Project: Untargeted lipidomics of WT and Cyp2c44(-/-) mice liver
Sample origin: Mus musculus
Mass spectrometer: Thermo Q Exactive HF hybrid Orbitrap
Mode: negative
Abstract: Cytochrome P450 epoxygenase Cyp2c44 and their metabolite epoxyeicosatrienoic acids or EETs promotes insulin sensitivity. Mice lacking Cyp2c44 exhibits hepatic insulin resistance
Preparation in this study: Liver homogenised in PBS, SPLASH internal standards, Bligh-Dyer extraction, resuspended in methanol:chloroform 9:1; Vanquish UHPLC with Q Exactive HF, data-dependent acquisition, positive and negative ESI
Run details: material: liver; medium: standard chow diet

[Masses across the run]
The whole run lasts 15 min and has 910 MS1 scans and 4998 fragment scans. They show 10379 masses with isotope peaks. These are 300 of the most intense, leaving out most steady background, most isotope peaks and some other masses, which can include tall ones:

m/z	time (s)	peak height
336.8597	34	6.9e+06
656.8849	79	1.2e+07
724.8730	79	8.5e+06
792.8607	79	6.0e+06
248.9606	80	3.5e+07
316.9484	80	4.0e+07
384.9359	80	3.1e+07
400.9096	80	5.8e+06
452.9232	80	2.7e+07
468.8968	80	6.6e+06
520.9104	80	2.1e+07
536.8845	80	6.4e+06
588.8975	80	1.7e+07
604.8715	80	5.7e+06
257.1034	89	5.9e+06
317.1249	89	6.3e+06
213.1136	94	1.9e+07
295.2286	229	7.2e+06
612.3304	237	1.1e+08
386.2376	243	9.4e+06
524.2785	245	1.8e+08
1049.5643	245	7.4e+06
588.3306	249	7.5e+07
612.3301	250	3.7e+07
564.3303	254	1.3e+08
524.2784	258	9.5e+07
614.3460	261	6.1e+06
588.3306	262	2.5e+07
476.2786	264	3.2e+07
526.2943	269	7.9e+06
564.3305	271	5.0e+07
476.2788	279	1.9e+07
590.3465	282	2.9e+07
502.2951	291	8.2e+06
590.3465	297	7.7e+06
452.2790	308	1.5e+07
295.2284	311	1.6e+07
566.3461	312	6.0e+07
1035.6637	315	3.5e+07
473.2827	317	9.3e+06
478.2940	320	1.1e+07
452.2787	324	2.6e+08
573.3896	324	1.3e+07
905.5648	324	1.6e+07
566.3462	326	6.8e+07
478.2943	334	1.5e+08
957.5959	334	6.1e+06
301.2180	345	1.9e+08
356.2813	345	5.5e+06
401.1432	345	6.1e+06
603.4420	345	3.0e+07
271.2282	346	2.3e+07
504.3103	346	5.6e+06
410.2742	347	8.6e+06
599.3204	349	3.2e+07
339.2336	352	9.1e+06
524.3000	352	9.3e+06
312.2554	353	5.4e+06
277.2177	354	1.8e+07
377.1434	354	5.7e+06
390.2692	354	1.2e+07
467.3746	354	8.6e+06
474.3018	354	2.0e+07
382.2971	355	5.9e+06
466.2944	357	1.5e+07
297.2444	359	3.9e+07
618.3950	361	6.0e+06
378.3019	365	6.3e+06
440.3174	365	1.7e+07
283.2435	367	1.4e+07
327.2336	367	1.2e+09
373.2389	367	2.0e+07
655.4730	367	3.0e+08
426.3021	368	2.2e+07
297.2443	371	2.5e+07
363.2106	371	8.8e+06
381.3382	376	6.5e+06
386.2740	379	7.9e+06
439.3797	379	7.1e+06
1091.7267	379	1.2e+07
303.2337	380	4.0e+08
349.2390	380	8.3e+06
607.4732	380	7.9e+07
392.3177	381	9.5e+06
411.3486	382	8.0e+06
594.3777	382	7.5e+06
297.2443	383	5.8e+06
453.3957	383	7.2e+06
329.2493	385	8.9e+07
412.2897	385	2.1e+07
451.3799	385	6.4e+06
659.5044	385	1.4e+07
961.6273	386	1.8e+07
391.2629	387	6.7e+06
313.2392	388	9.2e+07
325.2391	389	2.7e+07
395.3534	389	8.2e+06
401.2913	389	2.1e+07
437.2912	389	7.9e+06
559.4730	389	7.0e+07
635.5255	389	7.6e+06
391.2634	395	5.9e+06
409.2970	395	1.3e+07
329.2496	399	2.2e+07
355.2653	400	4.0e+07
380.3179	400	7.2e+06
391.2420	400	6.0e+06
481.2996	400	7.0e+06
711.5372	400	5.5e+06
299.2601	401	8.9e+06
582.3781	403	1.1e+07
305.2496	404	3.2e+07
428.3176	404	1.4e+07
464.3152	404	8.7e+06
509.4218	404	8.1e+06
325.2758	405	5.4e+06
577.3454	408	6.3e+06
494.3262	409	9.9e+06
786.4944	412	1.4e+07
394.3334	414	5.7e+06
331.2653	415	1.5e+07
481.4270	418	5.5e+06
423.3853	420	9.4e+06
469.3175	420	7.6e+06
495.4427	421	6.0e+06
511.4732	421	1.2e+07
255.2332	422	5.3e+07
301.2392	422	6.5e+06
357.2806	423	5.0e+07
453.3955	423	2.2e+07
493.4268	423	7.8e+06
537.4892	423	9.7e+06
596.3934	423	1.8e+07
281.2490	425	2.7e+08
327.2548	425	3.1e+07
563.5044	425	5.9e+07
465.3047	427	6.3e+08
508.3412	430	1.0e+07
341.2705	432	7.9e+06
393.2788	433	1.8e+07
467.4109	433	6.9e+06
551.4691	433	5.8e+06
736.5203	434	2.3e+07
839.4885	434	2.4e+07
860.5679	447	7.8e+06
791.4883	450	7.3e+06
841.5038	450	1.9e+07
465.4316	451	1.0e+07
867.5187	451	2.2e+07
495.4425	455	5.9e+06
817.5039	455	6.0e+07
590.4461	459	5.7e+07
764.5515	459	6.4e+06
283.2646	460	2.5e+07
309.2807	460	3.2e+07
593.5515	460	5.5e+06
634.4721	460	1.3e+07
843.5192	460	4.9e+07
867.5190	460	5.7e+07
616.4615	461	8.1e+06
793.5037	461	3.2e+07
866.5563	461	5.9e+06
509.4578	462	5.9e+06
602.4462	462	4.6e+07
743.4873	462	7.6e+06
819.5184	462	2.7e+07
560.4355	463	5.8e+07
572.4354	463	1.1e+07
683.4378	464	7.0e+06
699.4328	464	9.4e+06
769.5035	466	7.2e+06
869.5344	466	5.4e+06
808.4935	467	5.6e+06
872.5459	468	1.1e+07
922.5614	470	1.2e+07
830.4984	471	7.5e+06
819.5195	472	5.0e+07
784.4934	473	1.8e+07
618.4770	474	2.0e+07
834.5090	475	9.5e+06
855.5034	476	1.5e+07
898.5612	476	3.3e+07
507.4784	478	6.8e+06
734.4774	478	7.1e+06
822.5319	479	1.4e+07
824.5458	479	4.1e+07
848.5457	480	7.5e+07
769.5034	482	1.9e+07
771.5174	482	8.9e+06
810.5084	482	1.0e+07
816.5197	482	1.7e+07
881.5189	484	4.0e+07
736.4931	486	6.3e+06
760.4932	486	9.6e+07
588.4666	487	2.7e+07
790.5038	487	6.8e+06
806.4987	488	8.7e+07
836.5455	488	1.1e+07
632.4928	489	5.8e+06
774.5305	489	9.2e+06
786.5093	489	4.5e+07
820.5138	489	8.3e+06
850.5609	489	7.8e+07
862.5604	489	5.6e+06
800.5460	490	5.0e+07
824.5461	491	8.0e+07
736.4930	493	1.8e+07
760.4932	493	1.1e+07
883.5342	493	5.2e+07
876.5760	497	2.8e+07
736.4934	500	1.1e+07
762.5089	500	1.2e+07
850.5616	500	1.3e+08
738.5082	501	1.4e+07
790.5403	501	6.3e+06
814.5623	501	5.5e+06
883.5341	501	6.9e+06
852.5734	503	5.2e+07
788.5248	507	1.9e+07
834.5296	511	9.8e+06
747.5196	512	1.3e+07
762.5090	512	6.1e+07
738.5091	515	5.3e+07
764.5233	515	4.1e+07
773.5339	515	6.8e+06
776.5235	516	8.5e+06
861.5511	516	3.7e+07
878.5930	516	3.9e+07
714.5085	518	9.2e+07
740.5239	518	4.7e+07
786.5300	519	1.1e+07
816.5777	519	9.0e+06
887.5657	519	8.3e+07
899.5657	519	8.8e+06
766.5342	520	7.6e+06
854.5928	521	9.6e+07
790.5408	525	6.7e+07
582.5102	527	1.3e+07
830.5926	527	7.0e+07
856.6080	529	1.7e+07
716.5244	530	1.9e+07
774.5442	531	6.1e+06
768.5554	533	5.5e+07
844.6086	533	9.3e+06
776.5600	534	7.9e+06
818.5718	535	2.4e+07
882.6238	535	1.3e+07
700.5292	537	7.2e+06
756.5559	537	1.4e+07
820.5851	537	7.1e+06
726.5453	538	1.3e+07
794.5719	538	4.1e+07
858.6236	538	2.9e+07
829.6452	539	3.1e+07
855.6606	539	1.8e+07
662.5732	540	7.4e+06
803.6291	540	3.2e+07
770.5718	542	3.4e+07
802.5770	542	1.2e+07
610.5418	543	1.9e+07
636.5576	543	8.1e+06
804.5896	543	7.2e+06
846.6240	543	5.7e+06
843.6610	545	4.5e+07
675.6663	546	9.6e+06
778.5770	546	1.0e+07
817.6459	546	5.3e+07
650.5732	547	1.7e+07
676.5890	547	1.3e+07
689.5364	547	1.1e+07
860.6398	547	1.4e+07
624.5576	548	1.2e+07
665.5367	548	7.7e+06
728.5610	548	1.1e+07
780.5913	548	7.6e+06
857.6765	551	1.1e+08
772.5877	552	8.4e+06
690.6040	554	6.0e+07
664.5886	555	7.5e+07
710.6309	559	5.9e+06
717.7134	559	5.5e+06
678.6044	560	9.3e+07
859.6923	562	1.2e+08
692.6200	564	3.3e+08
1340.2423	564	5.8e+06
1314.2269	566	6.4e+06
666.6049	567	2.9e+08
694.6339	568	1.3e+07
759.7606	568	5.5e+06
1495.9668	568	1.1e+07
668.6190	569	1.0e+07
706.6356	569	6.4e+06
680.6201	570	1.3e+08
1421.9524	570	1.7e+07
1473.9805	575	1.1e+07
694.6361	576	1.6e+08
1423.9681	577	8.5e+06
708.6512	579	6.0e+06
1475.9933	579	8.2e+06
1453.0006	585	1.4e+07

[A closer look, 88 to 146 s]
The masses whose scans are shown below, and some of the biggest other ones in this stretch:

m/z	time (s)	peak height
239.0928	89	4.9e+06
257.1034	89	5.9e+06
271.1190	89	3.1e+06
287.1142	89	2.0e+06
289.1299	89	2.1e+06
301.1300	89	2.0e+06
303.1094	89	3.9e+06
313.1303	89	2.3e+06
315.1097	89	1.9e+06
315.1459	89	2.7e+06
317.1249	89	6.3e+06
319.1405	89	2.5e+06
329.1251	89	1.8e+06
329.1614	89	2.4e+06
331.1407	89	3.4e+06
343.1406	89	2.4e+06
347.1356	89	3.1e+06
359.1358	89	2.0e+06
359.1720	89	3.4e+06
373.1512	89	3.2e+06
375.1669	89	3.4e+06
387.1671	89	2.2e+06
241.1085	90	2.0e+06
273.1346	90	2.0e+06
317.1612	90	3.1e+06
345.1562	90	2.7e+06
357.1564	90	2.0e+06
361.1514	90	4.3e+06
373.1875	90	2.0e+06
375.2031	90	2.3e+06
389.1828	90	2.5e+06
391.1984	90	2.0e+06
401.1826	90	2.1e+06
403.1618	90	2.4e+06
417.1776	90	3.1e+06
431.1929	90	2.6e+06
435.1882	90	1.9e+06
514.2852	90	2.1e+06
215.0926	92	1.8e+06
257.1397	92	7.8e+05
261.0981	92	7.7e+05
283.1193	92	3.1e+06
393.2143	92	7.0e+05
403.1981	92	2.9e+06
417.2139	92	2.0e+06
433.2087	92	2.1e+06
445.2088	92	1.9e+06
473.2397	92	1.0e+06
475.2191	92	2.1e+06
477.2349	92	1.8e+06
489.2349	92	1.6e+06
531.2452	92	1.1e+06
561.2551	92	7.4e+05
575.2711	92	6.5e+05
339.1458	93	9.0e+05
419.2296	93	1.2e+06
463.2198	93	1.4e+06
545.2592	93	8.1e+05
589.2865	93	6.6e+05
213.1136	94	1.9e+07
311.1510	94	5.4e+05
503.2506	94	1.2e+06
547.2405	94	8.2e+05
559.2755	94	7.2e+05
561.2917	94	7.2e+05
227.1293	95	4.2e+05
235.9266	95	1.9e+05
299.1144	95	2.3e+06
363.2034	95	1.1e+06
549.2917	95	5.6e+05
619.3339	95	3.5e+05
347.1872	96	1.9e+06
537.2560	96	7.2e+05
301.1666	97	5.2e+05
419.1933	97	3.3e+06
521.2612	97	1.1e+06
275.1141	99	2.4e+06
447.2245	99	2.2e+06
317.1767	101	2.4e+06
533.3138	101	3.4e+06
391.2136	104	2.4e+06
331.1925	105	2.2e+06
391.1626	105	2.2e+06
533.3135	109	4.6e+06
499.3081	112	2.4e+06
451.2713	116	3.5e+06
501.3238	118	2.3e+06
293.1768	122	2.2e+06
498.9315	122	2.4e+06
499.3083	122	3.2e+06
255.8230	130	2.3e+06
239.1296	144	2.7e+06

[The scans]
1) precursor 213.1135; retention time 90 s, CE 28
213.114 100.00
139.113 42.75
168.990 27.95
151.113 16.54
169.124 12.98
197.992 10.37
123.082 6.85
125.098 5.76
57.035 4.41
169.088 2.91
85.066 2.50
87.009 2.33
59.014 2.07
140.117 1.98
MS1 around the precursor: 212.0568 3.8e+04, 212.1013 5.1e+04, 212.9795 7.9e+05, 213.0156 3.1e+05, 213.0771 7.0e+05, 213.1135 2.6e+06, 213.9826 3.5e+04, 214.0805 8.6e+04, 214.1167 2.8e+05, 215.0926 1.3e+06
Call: Composition C11H17O4-; not identified further.
Fragment ions: m/z 213.114 precursor; m/z 169.124 C10H17O2- loss of CO2; m/z 169.088 C9H13O3- loss of C2H4O; m/z 151.113 C10H15O- loss of CH2O3; m/z 139.113 C9H15O- loss of C2H2O3; m/z 125.098 C8H13O- loss of C3H4O3; m/z 123.082 C8H11O- loss of C3H6O3; m/z 87.009 C3H3O3- loss of C8H14O; m/z 85.066 C5H9O- loss of C6H8O3; m/z 59.014 C2H3O2- loss of C9H14O2; m/z 57.035 C3H5O- loss of C8H12O3

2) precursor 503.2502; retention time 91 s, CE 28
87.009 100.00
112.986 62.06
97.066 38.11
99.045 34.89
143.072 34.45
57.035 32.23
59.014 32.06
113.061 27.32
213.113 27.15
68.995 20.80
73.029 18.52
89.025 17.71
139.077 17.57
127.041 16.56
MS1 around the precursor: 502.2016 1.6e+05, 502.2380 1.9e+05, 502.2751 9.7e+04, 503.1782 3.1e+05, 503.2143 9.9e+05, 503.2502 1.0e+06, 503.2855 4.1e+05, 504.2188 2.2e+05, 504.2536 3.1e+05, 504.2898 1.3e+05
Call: Ion formula probably C24H39O11-. The spectrum may be mixed.
Fragment ions: m/z 213.113 C11H17O4-; m/z 143.072 C7H11O3-; m/z 139.077 C8H11O2-; m/z 127.041 C6H7O3-; m/z 113.061 C6H9O2-; m/z 99.045 C5H7O2-; m/z 97.066 C6H9O-; m/z 89.025 C3H5O3-; m/z 87.009 C3H3O3-; m/z 73.029 C3H5O2-; m/z 59.014 C2H3O2-; m/z 57.035 C3H5O-

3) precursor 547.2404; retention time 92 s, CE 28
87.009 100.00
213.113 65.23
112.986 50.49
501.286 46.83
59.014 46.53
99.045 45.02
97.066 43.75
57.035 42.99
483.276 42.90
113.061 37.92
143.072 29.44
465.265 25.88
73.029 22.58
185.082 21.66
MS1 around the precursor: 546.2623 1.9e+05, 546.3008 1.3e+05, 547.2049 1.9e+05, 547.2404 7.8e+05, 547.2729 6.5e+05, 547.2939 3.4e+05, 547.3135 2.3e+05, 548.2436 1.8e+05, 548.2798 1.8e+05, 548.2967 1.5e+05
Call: Ion formula probably C25H39O13-. The spectrum may be mixed.
Fragment ions: m/z 213.113 C11H17O4-; m/z 185.082 C9H13O4-; m/z 143.072 C7H11O3-; m/z 113.061 C6H9O2-; m/z 99.045 C5H7O2-; m/z 97.066 C6H9O-; m/z 87.009 C3H3O3-; m/z 73.029 C3H5O2-; m/z 59.014 C2H3O2-; m/z 57.035 C3H5O-

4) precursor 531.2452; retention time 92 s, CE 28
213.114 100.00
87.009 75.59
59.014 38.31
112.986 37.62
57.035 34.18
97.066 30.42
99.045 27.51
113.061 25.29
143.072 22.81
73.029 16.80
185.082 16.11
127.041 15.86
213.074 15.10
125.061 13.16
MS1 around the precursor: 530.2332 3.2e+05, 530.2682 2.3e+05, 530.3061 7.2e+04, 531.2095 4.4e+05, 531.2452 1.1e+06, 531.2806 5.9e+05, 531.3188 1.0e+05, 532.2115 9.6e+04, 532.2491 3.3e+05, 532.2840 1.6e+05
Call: Ion formula probably C25H39O12-. This spectrum alone may not be enough to confirm it.
Fragment ions: m/z 213.114 C11H17O4-; m/z 185.082 C9H13O4-; m/z 143.072 C7H11O3-; m/z 127.041 C6H7O3-; m/z 125.061 C7H9O2-; m/z 113.061 C6H9O2-; m/z 99.045 C5H7O2-; m/z 97.066 C6H9O-; m/z 87.009 C3H3O3-; m/z 73.029 C3H5O2-; m/z 59.014 C2H3O2-; m/z 57.035 C3H5O-

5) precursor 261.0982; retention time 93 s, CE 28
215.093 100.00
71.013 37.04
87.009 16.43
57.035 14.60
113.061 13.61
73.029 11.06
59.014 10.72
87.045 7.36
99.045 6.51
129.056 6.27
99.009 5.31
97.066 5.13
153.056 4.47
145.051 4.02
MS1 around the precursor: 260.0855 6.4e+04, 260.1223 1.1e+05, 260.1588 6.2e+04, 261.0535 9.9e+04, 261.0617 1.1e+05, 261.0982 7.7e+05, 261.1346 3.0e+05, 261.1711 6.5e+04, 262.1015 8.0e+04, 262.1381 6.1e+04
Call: Composition C11H17O7-; not identified further.
Fragment ions: m/z 215.093 C10H15O5- loss of CH2O2; m/z 153.056 C8H9O3- loss of C3H8O4; m/z 145.051 C6H9O4- loss of C5H8O3; m/z 129.056 C6H9O3- loss of C5H8O4; m/z 113.061 C6H9O2- loss of C5H8O5; m/z 99.045 C5H7O2- loss of C6H10O5; m/z 99.009 C4H3O3- loss of C7H14O4; m/z 97.066 C6H9O- loss of C5H8O6; m/z 87.045 C4H7O2- loss of C7H10O5; m/z 87.009 C3H3O3- loss of C8H14O4; m/z 73.029 C3H5O2- loss of C8H12O5; m/z 71.013 C3H3O2- loss of C8H14O5; m/z 59.014 C2H3O2-; m/z 57.035 C3H5O-

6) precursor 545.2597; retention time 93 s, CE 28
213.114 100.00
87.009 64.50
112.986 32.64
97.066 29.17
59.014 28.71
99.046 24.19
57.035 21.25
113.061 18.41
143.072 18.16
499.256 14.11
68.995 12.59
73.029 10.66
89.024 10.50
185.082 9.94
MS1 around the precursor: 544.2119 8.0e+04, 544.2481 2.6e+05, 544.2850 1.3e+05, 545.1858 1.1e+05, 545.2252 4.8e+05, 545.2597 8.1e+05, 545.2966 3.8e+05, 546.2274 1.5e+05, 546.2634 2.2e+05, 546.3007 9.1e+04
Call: Small ions: 143.072 C7H11O3-, 113.061 C6H9O2-, 99.046 C5H7O2-, 97.066 C6H9O-, 89.024 C3H5O3-, 87.009 C3H3O3-, 59.014 C2H3O2-, 57.035 C3H5O-. The spectrum may be mixed.

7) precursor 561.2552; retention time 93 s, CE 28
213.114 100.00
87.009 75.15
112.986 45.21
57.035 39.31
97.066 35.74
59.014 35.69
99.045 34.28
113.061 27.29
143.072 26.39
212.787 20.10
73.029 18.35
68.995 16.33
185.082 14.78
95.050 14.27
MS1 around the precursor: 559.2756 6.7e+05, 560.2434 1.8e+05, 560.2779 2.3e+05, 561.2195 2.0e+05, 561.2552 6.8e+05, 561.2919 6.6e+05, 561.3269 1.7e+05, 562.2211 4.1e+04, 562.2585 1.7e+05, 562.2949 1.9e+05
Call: Ion formula probably C26H41O13-. The spectrum may be mixed.
Fragment ions: m/z 213.114 C11H17O4-; m/z 185.082 C9H13O4-; m/z 143.072 C7H11O3-; m/z 113.061 C6H9O2-; m/z 99.045 C5H7O2-; m/z 97.066 C6H9O-; m/z 95.050 C6H7O-; m/z 87.009 C3H3O3-; m/z 73.029 C3H5O2-; m/z 59.014 C2H3O2-; m/z 57.035 C3H5O-

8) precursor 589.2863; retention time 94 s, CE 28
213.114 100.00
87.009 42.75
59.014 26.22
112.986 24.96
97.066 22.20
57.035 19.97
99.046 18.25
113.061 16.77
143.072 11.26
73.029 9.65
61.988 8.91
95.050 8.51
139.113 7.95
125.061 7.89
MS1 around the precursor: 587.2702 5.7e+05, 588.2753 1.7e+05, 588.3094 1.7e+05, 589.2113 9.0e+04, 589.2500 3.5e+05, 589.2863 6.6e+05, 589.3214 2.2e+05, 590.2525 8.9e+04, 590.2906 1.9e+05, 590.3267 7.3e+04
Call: Small ions: 143.072 C7H11O3-, 139.113 C9H15O-, 125.061 C7H9O2-, 113.061 C6H9O2-, 99.046 C5H7O2-, 97.066 C6H9O-, 95.050 C6H7O-, 87.009 C3H3O3-, 59.014 C2H3O2-, 57.035 C3H5O-.

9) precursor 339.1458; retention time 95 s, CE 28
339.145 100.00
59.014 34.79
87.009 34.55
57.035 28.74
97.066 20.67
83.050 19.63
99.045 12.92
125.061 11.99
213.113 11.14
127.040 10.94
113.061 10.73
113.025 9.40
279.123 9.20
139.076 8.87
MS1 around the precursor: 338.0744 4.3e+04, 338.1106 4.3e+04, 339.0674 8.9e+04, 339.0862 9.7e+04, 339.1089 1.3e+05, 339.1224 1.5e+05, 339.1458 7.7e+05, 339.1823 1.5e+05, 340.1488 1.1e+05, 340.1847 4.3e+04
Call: Composition C17H23O7-; not identified further.
Fragment ions: m/z 339.145 precursor; m/z 279.123 C15H19O5- loss of C2H4O2; m/z 213.113 C11H17O4- loss of C6H6O3; m/z 139.076 C8H11O2-; m/z 127.040 C6H7O3-; m/z 125.061 C7H9O2-; m/z 113.061 C6H9O2-; m/z 113.025 C5H5O3-; m/z 99.045 C5H7O2-; m/z 97.066 C6H9O-; m/z 87.009 C3H3O3-; m/z 83.050 C5H7O-; m/z 59.014 C2H3O2-; m/z 57.035 C3H5O-

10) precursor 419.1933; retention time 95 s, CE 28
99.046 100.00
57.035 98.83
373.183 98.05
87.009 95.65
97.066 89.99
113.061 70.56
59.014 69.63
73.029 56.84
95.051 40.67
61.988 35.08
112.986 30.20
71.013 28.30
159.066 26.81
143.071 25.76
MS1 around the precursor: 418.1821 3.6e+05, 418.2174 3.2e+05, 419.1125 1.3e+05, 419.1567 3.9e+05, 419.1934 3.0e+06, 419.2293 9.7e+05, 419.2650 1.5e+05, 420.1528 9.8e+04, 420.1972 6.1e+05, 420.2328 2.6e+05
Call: Ion formula probably C19H31O10-.
Fragment ions: m/z 159.066 C7H11O4-; m/z 143.071 C7H11O3-; m/z 113.061 C6H9O2-; m/z 99.046 C5H7O2-; m/z 97.066 C6H9O-; m/z 95.051 C6H7O-; m/z 87.009 C3H3O3-; m/z 73.029 C3H5O2-; m/z 71.013 C3H3O2-; m/z 59.014 C2H3O2-; m/z 57.035 C3H5O-

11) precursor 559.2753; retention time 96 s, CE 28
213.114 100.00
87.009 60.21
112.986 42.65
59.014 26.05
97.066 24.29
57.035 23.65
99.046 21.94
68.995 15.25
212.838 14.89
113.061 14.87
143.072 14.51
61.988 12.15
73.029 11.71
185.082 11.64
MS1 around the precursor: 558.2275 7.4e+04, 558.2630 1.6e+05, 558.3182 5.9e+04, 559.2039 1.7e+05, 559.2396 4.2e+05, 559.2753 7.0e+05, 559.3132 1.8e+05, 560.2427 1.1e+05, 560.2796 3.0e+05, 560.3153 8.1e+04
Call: Small ions: 143.072 C7H11O3-, 113.061 C6H9O2-, 99.046 C5H7O2-, 97.066 C6H9O-, 87.009 C3H3O3-, 59.014 C2H3O2-, 57.035 C3H5O-. The spectrum may be mixed.

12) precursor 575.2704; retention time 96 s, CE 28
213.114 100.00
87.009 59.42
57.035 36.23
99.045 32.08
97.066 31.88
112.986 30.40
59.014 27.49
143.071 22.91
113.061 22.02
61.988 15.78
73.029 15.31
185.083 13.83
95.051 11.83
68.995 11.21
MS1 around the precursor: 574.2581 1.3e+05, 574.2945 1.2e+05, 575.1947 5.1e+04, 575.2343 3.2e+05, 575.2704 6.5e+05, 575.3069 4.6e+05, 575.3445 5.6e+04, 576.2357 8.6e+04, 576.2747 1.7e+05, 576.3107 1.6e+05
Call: Small ions: 143.071 C7H11O3-, 113.061 C6H9O2-, 99.045 C5H7O2-, 97.066 C6H9O-, 95.051 C6H7O-, 87.009 C3H3O3-, 59.014 C2H3O2-, 57.035 C3H5O-. The spectrum may be mixed.

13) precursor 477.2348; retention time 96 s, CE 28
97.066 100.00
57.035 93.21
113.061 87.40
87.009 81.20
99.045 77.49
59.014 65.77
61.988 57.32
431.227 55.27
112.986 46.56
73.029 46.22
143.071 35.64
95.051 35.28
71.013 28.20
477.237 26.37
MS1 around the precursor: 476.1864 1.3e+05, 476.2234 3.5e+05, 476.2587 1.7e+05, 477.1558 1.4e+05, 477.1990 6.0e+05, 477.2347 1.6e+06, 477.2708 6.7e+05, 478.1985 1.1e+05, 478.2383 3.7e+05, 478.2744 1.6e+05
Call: Composition C22H37O11-; not identified further.
Fragment ions: m/z 477.237 precursor; m/z 143.071 C7H11O3-; m/z 113.061 C6H9O2-; m/z 99.045 C5H7O2-; m/z 97.066 C6H9O-; m/z 95.051 C6H7O-; m/z 87.009 C3H3O3-; m/z 73.029 C3H5O2-; m/z 71.013 C3H3O2-; m/z 59.014 C2H3O2-; m/z 57.035 C3H5O-

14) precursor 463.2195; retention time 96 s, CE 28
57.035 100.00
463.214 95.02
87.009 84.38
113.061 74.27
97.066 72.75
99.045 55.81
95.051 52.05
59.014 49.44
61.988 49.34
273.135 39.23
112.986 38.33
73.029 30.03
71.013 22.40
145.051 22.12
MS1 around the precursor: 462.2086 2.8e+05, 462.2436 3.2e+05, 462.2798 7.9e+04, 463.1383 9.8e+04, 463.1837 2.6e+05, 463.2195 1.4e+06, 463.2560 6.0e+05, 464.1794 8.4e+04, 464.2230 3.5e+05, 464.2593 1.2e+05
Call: Elutes with scan 13, and the two masses fit one molecule, C20H34O9, as [M+CH3COO]- there and [M+HCOO]- here. Without that clue: Small ions: 113.061 C6H9O2-, 99.045 C5H7O2-, 97.066 C6H9O-, 95.051 C6H7O-, 87.009 C3H3O3-, 59.014 C2H3O2-, 57.035 C3H5O-. Formula candidates: C22H31N4O7- 0.19.

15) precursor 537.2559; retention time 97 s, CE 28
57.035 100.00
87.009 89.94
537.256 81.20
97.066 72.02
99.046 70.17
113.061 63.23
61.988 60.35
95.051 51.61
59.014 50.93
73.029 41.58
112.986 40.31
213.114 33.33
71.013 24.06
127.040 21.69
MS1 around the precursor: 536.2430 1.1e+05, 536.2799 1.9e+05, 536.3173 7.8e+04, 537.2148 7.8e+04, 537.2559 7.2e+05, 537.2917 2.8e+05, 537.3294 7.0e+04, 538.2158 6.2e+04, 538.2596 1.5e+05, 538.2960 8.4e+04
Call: Composition C24H41O13-; not identified further.
Fragment ions: m/z 537.256 precursor; m/z 213.114 C11H17O4-; m/z 127.040 C6H7O3-; m/z 113.061 C6H9O2-; m/z 99.046 C5H7O2-; m/z 97.066 C6H9O-; m/z 95.051 C6H7O-; m/z 87.009 C3H3O3-; m/z 73.029 C3H5O2-; m/z 59.014 C2H3O2-; m/z 57.035 C3H5O-

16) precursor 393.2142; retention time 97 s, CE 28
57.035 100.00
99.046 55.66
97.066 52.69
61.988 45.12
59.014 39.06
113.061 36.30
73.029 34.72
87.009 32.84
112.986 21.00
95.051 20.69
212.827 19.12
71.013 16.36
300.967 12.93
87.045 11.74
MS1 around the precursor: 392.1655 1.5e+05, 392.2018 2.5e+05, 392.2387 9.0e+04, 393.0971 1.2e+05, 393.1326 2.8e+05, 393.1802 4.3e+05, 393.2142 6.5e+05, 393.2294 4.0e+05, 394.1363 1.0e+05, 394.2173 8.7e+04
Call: Formula candidates: C18H33O9- 0.80; C19H29N4O5- 0.08. Assuming C18H33O9-: fragment formulas: 113.061 C6H9O2-, 99.046 C5H7O2-, 97.066 C6H9O-, 95.051 C6H7O-, 87.045 C4H7O2-, 87.009 C3H3O3-, 73.029 C3H5O2-, 71.013 C3H3O2-, 59.014 C2H3O2-, 57.035 C3H5O-. The spectrum may be mixed.

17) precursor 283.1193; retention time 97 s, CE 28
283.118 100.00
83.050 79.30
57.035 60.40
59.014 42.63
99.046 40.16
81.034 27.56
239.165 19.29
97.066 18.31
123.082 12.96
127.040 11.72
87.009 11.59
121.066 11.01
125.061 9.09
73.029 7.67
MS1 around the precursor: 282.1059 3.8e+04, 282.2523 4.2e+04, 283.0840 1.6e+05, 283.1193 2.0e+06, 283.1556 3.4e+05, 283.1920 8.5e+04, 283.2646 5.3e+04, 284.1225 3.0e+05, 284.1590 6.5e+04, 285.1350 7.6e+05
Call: C14H19O6-; most likely C14H20O6 as [M-H]-. No structure assigned.
Fragment ions: m/z 283.118 precursor; m/z 127.040 C6H7O3- loss of C8H12O3; m/z 125.061 C7H9O2- loss of C7H10O4; m/z 123.082 C8H11O- loss of C6H8O5; m/z 121.066 C8H9O- loss of C6H10O5; m/z 99.046 C5H7O2- loss of C9H12O4; m/z 97.066 C6H9O- loss of C8H10O5; m/z 87.009 C3H3O3- loss of C11H16O3; m/z 83.050 C5H7O-; m/z 81.034 C5H5O-; m/z 73.029 C3H5O2-; m/z 59.014 C2H3O2-; m/z 57.035 C3H5O-

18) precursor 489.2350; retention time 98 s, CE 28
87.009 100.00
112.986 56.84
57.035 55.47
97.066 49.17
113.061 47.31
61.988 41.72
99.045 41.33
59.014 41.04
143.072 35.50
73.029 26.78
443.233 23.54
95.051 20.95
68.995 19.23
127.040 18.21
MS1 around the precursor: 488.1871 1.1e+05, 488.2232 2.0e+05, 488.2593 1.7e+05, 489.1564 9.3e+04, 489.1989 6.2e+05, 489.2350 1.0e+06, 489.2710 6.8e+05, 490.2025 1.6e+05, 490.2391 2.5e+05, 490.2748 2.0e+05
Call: Composition C23H37O11-; not identified further.
Fragment ions: m/z 143.072 C7H11O3-; m/z 127.040 C6H7O3-; m/z 113.061 C6H9O2-; m/z 99.045 C5H7O2-; m/z 97.066 C6H9O-; m/z 95.051 C6H7O-; m/z 87.009 C3H3O3-; m/z 73.029 C3H5O2-; m/z 59.014 C2H3O2-; m/z 57.035 C3H5O-

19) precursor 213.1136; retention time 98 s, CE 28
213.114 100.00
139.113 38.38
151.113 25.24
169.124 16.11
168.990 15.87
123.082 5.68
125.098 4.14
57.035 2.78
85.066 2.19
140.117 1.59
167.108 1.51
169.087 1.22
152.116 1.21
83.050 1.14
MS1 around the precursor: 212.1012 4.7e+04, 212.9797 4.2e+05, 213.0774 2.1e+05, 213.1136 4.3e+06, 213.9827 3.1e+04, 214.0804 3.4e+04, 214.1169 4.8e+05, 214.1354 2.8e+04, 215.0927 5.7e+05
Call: Composition C11H17O4-; not identified further.
Fragment ions: m/z 213.114 precursor; m/z 169.124 C10H17O2- loss of CO2; m/z 151.113 C10H15O- loss of CH2O3; m/z 139.113 C9H15O- loss of C2H2O3; m/z 125.098 C8H13O- loss of C3H4O3; m/z 123.082 C8H11O- loss of C3H6O3; m/z 85.066 C5H9O- loss of C6H8O3; m/z 57.035 C3H5O- loss of C8H12O3

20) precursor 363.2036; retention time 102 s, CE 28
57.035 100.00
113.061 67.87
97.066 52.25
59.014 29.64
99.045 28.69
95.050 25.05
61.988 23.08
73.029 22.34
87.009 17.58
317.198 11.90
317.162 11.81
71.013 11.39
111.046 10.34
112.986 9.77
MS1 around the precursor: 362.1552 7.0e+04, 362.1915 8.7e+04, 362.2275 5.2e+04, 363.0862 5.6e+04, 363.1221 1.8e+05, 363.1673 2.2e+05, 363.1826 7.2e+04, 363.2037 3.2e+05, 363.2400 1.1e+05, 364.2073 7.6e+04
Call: Ion formula probably C17H31O8-. This spectrum alone may not be enough to confirm it. The spectrum may be mixed.
Fragment ions: m/z 317.198 C16H29O6- loss of CH2O2; m/z 317.162 C15H25O7- loss of C2H6O; m/z 113.061 C6H9O2-; m/z 111.046 C6H7O2-; m/z 99.045 C5H7O2-; m/z 97.066 C6H9O-; m/z 95.050 C6H7O-; m/z 87.009 C3H3O3-; m/z 73.029 C3H5O2-; m/z 71.013 C3H3O2-; m/z 59.014 C2H3O2-; m/z 57.035 C3H5O-

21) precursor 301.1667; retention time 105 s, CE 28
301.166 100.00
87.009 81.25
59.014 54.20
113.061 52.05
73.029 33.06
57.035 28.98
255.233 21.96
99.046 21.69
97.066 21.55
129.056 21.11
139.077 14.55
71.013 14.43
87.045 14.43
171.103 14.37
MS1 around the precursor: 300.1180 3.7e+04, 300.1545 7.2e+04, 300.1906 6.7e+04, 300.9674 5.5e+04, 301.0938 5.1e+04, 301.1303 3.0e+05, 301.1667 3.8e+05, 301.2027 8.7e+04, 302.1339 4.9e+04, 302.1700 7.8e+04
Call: Composition C15H25O6-; not identified further.
Fragment ions: m/z 301.166 precursor; m/z 171.103 C9H15O3- loss of C6H10O3; m/z 139.077 C8H11O2- loss of C7H14O4; m/z 129.056 C6H9O3- loss of C9H16O3; m/z 113.061 C6H9O2- loss of C9H16O4; m/z 99.046 C5H7O2-; m/z 97.066 C6H9O-; m/z 87.045 C4H7O2-; m/z 87.009 C3H3O3-; m/z 73.029 C3H5O2-; m/z 71.013 C3H3O2-; m/z 59.014 C2H3O2-; m/z 57.035 C3H5O-

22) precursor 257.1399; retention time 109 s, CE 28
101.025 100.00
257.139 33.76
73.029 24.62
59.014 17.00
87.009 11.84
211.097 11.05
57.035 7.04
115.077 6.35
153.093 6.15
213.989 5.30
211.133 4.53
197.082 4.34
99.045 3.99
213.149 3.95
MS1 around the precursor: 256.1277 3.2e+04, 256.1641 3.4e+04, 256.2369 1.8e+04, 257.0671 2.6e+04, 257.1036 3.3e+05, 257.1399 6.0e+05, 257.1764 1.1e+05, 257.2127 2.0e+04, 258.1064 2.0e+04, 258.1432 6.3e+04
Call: Composition C13H21O5-; not identified further.
Fragment ions: m/z 257.139 precursor; m/z 211.097 C11H15O4- loss of C2H6O; m/z 197.082 C10H13O4- loss of C3H8O; m/z 153.093 C9H13O2- loss of C4H8O3; m/z 115.077 C6H11O2- loss of C7H10O3; m/z 101.025 C4H5O3- loss of C9H16O2; m/z 87.009 C3H3O3- loss of C10H18O2; m/z 73.029 C3H5O2- loss of C10H16O3; m/z 59.014 C2H3O2- loss of C11H18O3; m/z 57.035 C3H5O-

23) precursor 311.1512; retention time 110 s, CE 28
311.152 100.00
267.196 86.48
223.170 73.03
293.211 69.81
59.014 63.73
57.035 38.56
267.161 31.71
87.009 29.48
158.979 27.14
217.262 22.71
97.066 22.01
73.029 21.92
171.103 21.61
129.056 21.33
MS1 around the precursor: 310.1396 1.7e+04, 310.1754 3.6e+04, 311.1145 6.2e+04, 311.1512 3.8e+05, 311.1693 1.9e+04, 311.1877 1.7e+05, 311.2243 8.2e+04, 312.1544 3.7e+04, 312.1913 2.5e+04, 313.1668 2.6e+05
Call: Composition C16H23O6-; not identified further. This scan alone may not settle the call.
Fragment ions: m/z 311.152 precursor; m/z 267.161 C15H23O4- loss of CO2; m/z 223.170 C14H23O2- loss of C2O4; m/z 171.103 C9H15O3- loss of C7H8O3; m/z 129.056 C6H9O3- loss of C10H14O3; m/z 97.066 C6H9O-; m/z 87.009 C3H3O3-; m/z 73.029 C3H5O2-; m/z 59.014 C2H3O2-; m/z 57.035 C3H5O-

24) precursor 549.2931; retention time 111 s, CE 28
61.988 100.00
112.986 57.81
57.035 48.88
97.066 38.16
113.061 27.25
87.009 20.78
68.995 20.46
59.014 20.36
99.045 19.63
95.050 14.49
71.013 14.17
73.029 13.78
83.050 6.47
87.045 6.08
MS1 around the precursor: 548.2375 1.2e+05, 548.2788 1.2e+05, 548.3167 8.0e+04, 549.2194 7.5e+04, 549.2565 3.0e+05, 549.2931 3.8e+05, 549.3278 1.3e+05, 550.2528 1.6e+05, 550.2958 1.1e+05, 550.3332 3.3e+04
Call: Ion formula probably C26H45O12-. Another ion of the same compound would help confirm this. The spectrum may be mixed.
Fragment ions: m/z 113.061 C6H9O2-; m/z 99.045 C5H7O2-; m/z 97.066 C6H9O-; m/z 95.050 C6H7O-; m/z 87.045 C4H7O2-; m/z 87.009 C3H3O3-; m/z 83.050 C5H7O-; m/z 73.029 C3H5O2-; m/z 71.013 C3H3O2-; m/z 59.014 C2H3O2-; m/z 57.035 C3H5O-

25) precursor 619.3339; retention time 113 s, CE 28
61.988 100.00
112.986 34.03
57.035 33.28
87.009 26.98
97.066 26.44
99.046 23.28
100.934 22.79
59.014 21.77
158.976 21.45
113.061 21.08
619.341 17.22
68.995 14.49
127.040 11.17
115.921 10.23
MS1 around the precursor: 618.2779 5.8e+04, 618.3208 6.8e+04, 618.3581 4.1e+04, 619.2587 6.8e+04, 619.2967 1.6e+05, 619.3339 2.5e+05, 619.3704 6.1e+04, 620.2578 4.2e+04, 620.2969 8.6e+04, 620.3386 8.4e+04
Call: Small ions: 127.040 C6H7O3-, 113.061 C6H9O2-, 99.046 C5H7O2-, 97.066 C6H9O-, 87.009 C3H3O3-, 59.014 C2H3O2-, 57.035 C3H5O-. The spectrum may be mixed.

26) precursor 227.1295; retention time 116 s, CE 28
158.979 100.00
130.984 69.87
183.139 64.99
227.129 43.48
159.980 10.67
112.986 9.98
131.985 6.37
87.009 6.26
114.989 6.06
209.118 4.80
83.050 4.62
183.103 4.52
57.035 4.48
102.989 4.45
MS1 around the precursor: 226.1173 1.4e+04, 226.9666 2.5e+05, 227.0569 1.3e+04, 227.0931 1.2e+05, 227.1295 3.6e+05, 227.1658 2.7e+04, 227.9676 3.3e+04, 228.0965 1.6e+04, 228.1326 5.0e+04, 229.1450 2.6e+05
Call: C12H19O4-; most likely C12H20O4 as [M-H]-. No structure assigned. Some main peaks are unassigned, so the spectrum may be mixed. The spectrum may be mixed.

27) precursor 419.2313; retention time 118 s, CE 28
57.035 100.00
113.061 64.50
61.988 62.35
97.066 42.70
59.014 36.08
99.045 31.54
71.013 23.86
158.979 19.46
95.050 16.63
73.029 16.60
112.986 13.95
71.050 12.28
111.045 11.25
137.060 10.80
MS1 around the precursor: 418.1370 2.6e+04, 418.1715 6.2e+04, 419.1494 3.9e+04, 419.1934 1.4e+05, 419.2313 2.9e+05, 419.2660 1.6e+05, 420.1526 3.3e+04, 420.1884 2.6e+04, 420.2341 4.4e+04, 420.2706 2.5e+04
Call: Ion formula probably C20H35O9-. Another ion of the same compound would help confirm this. The spectrum may be mixed.
Fragment ions: m/z 137.060 C8H9O2-; m/z 113.061 C6H9O2-; m/z 111.045 C6H7O2-; m/z 99.045 C5H7O2-; m/z 97.066 C6H9O-; m/z 95.050 C6H7O-; m/z 73.029 C3H5O2-; m/z 71.050 C4H7O-; m/z 71.013 C3H3O2-; m/z 59.014 C2H3O2-; m/z 57.035 C3H5O-

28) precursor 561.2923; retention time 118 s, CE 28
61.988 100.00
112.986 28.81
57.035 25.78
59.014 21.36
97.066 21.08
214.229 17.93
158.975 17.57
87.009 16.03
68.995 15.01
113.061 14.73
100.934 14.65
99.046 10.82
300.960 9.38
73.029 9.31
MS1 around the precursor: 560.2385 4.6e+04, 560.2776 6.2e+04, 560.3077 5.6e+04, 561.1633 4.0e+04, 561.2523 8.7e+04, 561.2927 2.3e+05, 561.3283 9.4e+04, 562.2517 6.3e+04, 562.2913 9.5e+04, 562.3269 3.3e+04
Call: Small ions: 113.061 C6H9O2-, 99.046 C5H7O2-, 97.066 C6H9O-, 87.009 C3H3O3-, 73.029 C3H5O2-, 59.014 C2H3O2-, 57.035 C3H5O-. The spectrum may be mixed.

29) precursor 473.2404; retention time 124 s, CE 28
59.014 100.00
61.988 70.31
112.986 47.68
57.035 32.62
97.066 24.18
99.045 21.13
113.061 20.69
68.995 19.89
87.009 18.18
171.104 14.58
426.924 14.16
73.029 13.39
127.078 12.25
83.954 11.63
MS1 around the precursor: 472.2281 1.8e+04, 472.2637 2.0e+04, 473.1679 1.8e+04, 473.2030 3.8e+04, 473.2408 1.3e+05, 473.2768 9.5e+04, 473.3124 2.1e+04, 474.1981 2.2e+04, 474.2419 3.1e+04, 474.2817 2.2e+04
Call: Ion formula probably C23H37O10-. This scan alone may not settle the call. The spectrum may be mixed.
Fragment ions: m/z 113.061 C6H9O2-; m/z 99.045 C5H7O2-; m/z 97.066 C6H9O-; m/z 87.009 C3H3O3-; m/z 73.029 C3H5O2-; m/z 59.014 C2H3O2-; m/z 57.035 C3H5O-

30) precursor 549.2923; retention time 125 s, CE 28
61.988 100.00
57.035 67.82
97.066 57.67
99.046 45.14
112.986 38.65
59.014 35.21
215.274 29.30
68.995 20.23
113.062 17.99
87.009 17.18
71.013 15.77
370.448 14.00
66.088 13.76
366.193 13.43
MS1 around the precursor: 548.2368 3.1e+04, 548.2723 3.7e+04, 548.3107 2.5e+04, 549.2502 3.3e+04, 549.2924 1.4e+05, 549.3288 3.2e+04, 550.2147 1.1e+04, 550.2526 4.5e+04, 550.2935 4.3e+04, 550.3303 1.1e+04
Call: Small ions: 99.046 C5H7O2-, 97.066 C6H9O-, 87.009 C3H3O3-, 59.014 C2H3O2-, 57.035 C3H5O-.

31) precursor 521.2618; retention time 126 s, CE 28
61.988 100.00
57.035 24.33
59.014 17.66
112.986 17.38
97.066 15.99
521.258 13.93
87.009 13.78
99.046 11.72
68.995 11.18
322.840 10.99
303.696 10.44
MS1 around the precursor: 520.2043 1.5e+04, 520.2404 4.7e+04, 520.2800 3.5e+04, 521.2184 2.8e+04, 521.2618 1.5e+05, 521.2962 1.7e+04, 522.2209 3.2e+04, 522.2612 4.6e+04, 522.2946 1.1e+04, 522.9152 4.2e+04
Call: Small ions: 97.066 C6H9O-, 87.009 C3H3O3-, 59.014 C2H3O2-, 57.035 C3H5O-.

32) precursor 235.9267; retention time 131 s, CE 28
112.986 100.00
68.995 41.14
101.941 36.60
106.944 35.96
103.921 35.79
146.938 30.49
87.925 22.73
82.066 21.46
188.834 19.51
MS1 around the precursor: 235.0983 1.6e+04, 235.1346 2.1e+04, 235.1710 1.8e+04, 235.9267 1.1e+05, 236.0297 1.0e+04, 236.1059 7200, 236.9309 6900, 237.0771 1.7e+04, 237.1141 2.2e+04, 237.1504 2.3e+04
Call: Reads as inorganic or metal-containing ion.

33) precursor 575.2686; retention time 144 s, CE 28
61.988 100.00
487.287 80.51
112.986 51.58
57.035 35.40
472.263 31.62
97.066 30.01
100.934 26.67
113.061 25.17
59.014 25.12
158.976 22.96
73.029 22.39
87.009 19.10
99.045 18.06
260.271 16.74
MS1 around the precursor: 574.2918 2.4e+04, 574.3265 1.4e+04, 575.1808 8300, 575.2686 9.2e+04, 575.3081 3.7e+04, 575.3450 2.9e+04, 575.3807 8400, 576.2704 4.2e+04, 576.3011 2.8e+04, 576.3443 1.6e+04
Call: Small ions: 113.061 C6H9O2-, 99.045 C5H7O2-, 97.066 C6H9O-, 87.009 C3H3O3-, 73.029 C3H5O2-, 59.014 C2H3O2-, 57.035 C3H5O-. The spectrum may be mixed.

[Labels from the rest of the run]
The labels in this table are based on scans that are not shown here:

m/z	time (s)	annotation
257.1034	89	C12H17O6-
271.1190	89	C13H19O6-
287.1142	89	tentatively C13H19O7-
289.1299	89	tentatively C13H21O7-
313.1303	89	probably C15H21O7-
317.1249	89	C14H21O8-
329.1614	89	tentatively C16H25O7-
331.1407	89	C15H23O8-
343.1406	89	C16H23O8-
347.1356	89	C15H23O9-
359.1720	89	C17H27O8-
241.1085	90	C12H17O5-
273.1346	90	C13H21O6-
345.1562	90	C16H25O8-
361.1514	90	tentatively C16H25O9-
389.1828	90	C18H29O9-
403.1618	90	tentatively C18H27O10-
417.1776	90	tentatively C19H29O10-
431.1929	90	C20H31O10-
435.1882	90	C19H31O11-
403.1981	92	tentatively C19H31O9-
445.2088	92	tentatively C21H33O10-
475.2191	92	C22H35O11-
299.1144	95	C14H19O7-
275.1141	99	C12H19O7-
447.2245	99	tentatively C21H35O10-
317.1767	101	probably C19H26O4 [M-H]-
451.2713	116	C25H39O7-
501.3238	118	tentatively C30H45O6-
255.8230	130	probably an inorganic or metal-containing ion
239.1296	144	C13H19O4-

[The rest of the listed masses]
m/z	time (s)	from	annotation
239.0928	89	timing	probably [M-H-H2O]- of the molecule that gives 257.1034 (C12H18O6)
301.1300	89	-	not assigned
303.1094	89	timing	probably [M+HCOO]- of the molecule that gives 257.1034 (C12H18O6)
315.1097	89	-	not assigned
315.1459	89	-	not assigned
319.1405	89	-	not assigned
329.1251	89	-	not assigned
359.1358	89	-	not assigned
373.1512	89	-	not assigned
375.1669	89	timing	probably [M-H]- of the molecule that gives 435.1882 (C17H28O9)
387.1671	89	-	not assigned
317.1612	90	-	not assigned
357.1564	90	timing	probably [M-H-H2O]- of the molecule that gives 435.1882 (C17H28O9)
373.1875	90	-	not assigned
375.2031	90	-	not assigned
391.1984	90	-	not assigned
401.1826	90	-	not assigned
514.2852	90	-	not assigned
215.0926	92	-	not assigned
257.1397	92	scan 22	C13H21O5-
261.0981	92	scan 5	C11H17O7-
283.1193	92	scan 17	probably C14H20O6 [M-H]-
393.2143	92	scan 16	not assigned
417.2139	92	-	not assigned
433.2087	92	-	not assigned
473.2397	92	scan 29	tentatively C23H37O10- (the spectrum may be mixed)
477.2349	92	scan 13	C22H37O11-
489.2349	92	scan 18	C23H37O11-
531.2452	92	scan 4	tentatively C25H39O12-
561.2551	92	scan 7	tentatively C26H41O13- (the spectrum may be mixed)
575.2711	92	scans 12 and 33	not assigned
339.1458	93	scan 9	C17H23O7-
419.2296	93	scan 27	tentatively C20H35O9- (the spectrum may be mixed)
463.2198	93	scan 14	not assigned
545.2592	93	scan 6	not assigned
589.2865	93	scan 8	not assigned
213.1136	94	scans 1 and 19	C11H17O4-
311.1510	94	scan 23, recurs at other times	probably C16H23O6- (perhaps background, or a peak's tail)
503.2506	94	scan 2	tentatively C24H39O11- (the spectrum may be mixed)
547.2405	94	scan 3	tentatively C25H39O13- (the spectrum may be mixed)
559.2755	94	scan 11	not assigned
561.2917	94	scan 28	not assigned
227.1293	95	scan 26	probably C12H20O4 [M-H]- (the spectrum may be mixed)
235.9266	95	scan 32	probably an inorganic or metal-containing ion
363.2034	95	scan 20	tentatively C17H31O8- (the spectrum may be mixed)
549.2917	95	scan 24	tentatively C26H45O12- (the spectrum may be mixed)
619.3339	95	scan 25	not assigned
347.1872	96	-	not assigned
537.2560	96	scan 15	C24H41O13-
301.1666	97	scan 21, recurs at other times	C15H25O6- (perhaps background, or a peak's tail)
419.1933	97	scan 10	tentatively C19H31O10-
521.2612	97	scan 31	not assigned
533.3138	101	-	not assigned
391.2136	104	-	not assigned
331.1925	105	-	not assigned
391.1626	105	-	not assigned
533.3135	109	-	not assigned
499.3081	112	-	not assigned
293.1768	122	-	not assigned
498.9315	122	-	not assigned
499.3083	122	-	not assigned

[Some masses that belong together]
- At 89 s, 3 masses probably come from one molecule, C12H18O6: 257.1034 [M-H]-, 303.1094 [M+HCOO]- and 239.0928 [M-H-H2O]-.
- At 90 s, 3 masses probably come from one molecule, C17H28O9: 435.1882 [M+CH3COO]-, 375.1669 [M-H]- and 357.1564 [M-H-H2O]-.